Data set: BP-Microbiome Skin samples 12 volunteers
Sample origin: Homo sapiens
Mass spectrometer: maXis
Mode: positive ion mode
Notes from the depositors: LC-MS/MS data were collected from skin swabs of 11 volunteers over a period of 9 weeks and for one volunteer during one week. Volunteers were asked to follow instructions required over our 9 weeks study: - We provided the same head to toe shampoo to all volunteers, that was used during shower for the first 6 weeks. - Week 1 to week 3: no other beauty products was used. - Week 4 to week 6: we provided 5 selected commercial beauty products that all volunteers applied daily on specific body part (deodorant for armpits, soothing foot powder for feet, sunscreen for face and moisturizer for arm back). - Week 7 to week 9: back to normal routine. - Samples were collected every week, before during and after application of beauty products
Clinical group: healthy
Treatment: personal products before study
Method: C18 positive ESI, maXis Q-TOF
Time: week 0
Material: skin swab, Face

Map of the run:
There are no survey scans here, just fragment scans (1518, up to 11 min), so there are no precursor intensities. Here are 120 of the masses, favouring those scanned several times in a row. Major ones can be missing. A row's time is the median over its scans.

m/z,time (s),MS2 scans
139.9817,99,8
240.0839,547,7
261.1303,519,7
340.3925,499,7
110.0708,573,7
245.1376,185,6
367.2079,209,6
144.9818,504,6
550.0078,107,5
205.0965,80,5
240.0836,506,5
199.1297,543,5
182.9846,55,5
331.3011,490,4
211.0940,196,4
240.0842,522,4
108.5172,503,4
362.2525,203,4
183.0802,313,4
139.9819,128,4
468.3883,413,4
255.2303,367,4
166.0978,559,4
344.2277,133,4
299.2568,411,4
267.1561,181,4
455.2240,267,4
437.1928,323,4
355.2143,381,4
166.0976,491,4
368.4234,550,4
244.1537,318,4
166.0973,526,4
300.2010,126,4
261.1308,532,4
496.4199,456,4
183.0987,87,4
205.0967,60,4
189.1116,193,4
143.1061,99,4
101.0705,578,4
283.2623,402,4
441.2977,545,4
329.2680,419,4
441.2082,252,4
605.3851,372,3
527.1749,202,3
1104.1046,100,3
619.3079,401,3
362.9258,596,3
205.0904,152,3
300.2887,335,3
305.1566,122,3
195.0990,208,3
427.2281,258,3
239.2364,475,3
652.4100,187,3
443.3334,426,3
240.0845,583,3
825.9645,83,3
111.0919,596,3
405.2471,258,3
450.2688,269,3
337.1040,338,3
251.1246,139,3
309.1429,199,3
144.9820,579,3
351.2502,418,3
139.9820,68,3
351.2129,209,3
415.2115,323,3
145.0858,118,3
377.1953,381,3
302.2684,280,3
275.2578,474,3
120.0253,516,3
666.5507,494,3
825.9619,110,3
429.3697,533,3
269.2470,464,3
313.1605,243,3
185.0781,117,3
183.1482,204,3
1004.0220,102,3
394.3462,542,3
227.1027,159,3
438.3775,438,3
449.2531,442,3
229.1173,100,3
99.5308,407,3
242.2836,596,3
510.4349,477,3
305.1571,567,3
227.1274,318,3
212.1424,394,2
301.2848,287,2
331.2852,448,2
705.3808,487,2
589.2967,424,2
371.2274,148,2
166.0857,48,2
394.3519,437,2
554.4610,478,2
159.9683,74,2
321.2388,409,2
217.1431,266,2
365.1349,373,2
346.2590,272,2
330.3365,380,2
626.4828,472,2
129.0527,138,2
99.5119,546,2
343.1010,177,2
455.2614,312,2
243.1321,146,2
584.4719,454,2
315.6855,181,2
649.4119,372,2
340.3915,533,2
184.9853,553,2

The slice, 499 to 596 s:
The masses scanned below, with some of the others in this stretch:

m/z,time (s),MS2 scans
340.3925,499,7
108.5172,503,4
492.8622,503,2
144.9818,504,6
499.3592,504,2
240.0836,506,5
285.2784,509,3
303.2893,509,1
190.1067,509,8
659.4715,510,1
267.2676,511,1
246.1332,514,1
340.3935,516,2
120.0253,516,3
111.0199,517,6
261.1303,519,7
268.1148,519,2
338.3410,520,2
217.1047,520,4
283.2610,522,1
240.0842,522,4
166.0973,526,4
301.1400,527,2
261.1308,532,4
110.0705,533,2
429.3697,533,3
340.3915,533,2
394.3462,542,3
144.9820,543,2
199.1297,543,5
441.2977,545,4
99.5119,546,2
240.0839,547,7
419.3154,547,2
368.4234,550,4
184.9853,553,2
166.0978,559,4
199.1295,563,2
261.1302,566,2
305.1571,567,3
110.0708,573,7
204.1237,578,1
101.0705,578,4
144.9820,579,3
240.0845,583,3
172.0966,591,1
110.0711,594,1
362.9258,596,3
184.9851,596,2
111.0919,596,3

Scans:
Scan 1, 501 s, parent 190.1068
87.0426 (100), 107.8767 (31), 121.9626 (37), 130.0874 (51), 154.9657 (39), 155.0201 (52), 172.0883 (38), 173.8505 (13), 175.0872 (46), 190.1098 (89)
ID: Small ions: 130.0874 C6H12NO2+, 87.0426 C4H7O2+.

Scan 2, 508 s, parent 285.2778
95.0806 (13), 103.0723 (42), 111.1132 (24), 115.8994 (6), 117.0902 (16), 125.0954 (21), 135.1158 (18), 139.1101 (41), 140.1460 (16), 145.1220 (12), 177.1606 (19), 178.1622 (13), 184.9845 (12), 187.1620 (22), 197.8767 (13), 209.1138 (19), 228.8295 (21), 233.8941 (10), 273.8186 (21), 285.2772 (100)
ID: Tentative composition C18H37O2+. This scan alone may not settle the call.

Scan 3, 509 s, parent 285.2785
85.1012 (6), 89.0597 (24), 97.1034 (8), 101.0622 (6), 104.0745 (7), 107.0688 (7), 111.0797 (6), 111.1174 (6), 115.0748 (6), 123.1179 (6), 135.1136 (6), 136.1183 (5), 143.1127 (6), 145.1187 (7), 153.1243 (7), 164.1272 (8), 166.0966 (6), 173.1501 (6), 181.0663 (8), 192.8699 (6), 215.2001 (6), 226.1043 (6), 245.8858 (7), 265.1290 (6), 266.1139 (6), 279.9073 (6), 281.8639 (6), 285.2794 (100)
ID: Tentative composition C18H37O2+.

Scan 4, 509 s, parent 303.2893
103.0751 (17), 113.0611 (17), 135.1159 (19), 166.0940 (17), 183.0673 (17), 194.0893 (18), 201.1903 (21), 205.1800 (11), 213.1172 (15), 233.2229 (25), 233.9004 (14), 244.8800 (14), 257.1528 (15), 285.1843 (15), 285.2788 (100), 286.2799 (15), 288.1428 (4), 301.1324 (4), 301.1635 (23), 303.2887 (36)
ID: Tentative composition C18H39O3+. This ion alone may not settle the call.

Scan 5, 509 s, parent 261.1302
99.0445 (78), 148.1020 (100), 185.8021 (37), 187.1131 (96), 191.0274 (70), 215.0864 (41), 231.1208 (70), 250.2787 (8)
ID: Neutral losses: CH2O to 231.1208, C2H6O to 215.0864.

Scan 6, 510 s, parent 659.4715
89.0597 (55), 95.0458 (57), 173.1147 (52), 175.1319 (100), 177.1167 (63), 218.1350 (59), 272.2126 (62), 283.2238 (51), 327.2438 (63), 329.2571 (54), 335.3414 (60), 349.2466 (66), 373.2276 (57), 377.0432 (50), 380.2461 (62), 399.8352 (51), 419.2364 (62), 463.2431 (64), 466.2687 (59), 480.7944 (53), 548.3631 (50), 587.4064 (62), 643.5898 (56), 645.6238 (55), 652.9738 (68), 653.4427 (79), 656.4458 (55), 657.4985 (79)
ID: Tentative composition C34H68NaO10+. This ion alone may not settle the call. Much of the strong signal is not assigned to this ion.

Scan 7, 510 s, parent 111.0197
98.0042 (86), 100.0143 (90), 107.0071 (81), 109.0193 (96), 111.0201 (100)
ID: Tentative composition C2H8O3P+. This scan alone may not settle the call.

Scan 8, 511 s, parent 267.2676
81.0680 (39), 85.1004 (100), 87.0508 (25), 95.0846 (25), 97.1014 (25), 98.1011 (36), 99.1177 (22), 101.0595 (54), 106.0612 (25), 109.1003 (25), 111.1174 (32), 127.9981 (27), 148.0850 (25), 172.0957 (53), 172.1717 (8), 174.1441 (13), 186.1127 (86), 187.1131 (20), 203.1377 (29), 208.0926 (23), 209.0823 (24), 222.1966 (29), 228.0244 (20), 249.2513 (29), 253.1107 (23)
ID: Ion C18H35O+, likely [M+H]+ of C18H34O; structure open. Much of the strong signal is not assigned to this ion.

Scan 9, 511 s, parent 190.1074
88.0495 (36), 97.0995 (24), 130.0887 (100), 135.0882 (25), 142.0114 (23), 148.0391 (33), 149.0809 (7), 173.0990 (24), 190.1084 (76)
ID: Tentative composition C8H16NO4+. This scan alone may not settle the call. Much of the strong signal is not assigned to this ion.

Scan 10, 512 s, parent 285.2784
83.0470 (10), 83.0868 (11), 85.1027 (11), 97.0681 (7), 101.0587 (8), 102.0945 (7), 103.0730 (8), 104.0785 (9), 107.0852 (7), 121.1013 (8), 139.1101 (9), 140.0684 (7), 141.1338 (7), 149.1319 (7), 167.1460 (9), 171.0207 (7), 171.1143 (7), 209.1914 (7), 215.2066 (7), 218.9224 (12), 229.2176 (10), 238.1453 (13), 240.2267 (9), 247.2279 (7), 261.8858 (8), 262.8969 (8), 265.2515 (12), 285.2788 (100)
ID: Tentative composition C18H37O2+.

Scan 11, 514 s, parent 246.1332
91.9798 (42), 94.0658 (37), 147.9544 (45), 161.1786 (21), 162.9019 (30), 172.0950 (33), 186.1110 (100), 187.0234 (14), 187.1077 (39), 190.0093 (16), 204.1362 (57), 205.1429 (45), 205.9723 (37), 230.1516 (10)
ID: Tentative composition C11H20NO5+. This ion alone may not settle the call.

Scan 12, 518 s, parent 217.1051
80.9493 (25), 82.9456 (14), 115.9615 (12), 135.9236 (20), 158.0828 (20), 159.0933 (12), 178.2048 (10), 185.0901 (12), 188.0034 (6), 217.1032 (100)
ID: Reads as inorganic or metal-containing ion. This scan alone may not settle the call.

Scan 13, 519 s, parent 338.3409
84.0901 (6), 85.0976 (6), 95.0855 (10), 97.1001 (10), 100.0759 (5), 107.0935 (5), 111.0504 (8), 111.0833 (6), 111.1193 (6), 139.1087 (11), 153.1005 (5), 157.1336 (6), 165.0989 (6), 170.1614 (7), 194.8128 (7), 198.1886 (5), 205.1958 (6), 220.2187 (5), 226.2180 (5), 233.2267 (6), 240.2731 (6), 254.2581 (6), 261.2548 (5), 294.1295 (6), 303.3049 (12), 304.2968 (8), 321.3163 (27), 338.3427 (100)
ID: A weak lead: FA 22:1 amide, C22H43NO, [M+H]+.

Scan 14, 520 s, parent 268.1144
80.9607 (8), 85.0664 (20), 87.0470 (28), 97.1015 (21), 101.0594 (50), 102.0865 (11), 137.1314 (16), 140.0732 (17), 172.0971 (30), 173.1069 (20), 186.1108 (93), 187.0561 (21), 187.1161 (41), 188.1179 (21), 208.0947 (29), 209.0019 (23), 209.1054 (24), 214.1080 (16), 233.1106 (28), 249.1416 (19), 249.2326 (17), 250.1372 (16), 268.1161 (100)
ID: Tentative composition C11H19NNaO5+. This scan alone may not settle the call.
Assigned peaks:
- 97.1015 C7H13+
- 101.0594 C5H9O2+
- 137.1314 C10H17+
- 172.0971 C8H14NO3+
- 187.0561 C6H12NaO5+
- 208.0947 C9H15NNaO3+
- 214.1080 C10H16NO4+
- 268.1161 precursor
Ranked candidates for C11H19NO5 [M+Na]+:
- 7% CCC(=O)OCCN(CCOC(C)=O)C(C)=O (in silico)
- 6% 2-[formyl(2-propanoyloxyethyl)amino]ethyl propanoate, CCC(=O)OCCN(C=O)CCOC(=O)CC
- 87% other

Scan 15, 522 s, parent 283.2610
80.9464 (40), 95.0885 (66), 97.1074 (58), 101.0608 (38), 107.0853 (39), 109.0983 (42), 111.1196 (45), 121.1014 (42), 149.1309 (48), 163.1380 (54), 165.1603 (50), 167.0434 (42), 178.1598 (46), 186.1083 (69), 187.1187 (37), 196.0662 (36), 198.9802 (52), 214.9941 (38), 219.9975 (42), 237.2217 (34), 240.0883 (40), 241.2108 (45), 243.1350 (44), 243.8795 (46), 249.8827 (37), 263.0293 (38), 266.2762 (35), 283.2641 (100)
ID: Ion formula C18H35O2+; adduct and structure open. This scan alone may not settle the call. Much of the strong signal is not assigned to this ion.

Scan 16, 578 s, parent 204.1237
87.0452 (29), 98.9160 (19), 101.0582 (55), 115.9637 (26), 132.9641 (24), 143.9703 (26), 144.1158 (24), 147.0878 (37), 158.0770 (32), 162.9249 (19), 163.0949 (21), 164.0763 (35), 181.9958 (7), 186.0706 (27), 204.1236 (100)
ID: Tentative composition C9H18NO4+. This spectrum alone may not be enough to confirm it.

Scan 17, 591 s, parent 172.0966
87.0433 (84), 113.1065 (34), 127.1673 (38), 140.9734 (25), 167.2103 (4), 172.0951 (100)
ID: Tentative composition C8H14NO3+.

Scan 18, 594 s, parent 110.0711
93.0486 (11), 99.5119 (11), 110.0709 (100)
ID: Tentative composition C5H8N3+. This scan alone may not settle the call.

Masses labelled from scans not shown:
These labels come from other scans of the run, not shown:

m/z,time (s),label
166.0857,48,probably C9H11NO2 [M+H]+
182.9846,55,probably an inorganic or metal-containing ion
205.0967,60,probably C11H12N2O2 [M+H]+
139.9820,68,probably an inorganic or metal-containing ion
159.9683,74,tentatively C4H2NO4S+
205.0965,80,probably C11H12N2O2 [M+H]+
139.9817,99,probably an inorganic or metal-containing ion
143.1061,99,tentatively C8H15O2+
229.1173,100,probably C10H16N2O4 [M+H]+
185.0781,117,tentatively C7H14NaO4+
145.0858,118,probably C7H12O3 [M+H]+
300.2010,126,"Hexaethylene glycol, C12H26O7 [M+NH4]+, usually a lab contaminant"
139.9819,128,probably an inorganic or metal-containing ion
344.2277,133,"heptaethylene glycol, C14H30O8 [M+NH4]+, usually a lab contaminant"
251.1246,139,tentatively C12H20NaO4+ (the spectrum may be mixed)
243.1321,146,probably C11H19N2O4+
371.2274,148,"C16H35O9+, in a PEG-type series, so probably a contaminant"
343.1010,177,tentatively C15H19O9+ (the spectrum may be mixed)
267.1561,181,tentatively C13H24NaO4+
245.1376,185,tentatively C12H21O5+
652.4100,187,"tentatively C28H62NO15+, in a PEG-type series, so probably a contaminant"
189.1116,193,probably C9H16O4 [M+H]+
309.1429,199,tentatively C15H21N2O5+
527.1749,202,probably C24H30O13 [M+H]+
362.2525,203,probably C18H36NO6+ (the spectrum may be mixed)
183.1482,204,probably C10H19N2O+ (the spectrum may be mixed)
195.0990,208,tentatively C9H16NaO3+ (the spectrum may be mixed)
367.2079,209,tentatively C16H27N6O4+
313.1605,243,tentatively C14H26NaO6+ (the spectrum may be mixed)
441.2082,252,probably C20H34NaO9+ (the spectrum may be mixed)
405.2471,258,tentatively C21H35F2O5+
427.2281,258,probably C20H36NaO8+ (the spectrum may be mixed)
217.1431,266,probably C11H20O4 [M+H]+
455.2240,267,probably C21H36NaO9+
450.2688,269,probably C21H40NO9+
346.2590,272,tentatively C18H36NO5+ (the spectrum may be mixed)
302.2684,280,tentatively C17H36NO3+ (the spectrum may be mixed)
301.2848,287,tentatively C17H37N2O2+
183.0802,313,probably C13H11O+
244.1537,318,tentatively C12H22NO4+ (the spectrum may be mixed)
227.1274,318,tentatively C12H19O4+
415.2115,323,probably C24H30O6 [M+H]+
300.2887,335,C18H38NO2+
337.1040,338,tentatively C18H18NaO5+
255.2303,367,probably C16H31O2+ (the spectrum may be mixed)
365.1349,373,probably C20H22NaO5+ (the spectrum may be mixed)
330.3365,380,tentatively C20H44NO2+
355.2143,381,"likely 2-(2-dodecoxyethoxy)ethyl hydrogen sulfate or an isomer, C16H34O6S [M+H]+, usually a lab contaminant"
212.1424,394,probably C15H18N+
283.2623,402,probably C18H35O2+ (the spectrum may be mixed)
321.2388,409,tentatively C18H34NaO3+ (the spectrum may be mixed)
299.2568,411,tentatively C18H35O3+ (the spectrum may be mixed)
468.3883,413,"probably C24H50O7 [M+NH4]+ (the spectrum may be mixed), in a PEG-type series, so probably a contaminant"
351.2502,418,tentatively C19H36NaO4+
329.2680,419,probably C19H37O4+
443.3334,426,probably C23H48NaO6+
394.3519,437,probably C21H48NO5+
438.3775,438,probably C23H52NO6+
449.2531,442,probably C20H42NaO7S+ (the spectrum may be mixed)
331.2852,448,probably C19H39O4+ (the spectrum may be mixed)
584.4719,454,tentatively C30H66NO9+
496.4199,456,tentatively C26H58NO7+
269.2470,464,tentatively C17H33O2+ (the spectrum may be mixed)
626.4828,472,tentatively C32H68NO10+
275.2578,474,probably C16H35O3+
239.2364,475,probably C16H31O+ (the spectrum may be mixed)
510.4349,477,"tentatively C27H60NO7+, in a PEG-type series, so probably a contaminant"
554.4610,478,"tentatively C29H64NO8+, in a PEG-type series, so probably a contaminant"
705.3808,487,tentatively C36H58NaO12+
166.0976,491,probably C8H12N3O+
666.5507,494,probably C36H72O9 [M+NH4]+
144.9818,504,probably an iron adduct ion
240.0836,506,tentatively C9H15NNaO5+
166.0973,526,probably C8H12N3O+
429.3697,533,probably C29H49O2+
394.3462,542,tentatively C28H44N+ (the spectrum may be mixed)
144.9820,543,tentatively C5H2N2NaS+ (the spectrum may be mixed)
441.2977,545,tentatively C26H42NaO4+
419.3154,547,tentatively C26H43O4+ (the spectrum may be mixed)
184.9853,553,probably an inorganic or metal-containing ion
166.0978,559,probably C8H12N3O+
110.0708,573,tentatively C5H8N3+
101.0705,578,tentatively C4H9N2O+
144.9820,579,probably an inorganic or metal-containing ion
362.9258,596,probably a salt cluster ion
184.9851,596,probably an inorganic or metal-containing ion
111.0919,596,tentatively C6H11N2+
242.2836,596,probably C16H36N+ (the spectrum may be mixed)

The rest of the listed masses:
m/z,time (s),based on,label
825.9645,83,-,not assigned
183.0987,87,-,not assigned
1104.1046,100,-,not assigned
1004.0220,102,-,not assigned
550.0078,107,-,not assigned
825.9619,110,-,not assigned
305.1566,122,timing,"probably [M+Na]+ of the molecule that gives 300.2010 (Hexaethylene glycol), usually a lab contaminant"
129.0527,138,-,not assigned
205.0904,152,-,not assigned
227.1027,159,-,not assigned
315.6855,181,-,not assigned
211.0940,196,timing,probably [M+Na]+ of the molecule that gives 189.1116 (C9H16O4)
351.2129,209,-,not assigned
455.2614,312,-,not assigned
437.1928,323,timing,probably [M+Na]+ of the molecule that gives 415.2115 (C24H30O6)
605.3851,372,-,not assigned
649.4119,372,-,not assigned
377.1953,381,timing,"probably [M+Na]+ of the molecule that gives 355.2143 (likely 2-(2-dodecoxyethoxy)ethyl hydrogen sulfate or an isomer), usually a lab contaminant"
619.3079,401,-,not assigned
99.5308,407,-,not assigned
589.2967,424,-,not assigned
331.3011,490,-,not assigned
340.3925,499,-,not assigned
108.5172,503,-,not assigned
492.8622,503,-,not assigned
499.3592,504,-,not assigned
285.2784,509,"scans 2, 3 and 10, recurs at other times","tentatively C18H37O2+ (perhaps background, or a peak's tail)"
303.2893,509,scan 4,tentatively C18H39O3+
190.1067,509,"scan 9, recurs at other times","tentatively C8H16NO4+ (the spectrum may be mixed) (perhaps background, or a peak's tail)"
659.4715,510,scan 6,tentatively C34H68NaO10+ (the spectrum may be mixed)
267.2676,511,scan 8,probably C18H34O [M+H]+ (the spectrum may be mixed)
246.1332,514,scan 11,tentatively C11H20NO5+
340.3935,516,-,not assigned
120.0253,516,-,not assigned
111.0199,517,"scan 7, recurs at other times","tentatively C2H8O3P+ (perhaps background, or a peak's tail)"
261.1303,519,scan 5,not assigned
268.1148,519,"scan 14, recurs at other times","tentatively C11H19NNaO5+ (perhaps background, or a peak's tail)"
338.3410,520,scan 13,"tentatively FA 22:1 amide, C22H43NO [M+H]+, usually a lab contaminant"
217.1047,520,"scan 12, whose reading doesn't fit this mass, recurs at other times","not assigned (perhaps background, or a peak's tail)"
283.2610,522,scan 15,probably C18H35O2+ (the spectrum may be mixed)
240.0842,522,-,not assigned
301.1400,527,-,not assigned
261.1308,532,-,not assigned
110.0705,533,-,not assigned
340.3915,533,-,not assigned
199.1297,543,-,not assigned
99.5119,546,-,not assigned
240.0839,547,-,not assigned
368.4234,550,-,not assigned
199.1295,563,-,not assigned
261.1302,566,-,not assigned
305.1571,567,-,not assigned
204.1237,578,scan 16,tentatively C9H18NO4+
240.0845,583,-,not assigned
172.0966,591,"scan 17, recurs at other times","tentatively C8H14NO3+ (perhaps background, or a peak's tail)"
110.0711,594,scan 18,tentatively C5H8N3+

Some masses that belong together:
- At 126 s, 2 masses probably come from one molecule, Hexaethylene glycol (C12H26O7), usually a lab contaminant: 300.2010 [M+NH4]+ and 305.1566 [M+Na]+.
- At 193 s, 2 masses probably come from one molecule, C9H16O4: 189.1116 [M+H]+ and 211.0940 [M+Na]+.
- At 323 s, 2 masses probably come from one molecule, C24H30O6: 415.2115 [M+H]+ and 437.1928 [M+Na]+.
- At 381 s, 2 masses probably come from one molecule, likely 2-(2-dodecoxyethoxy)ethyl hydrogen sulfate or an isomer (C16H34O6S), usually a lab contaminant: 355.2143 [M+H]+ and 377.1953 [M+Na]+.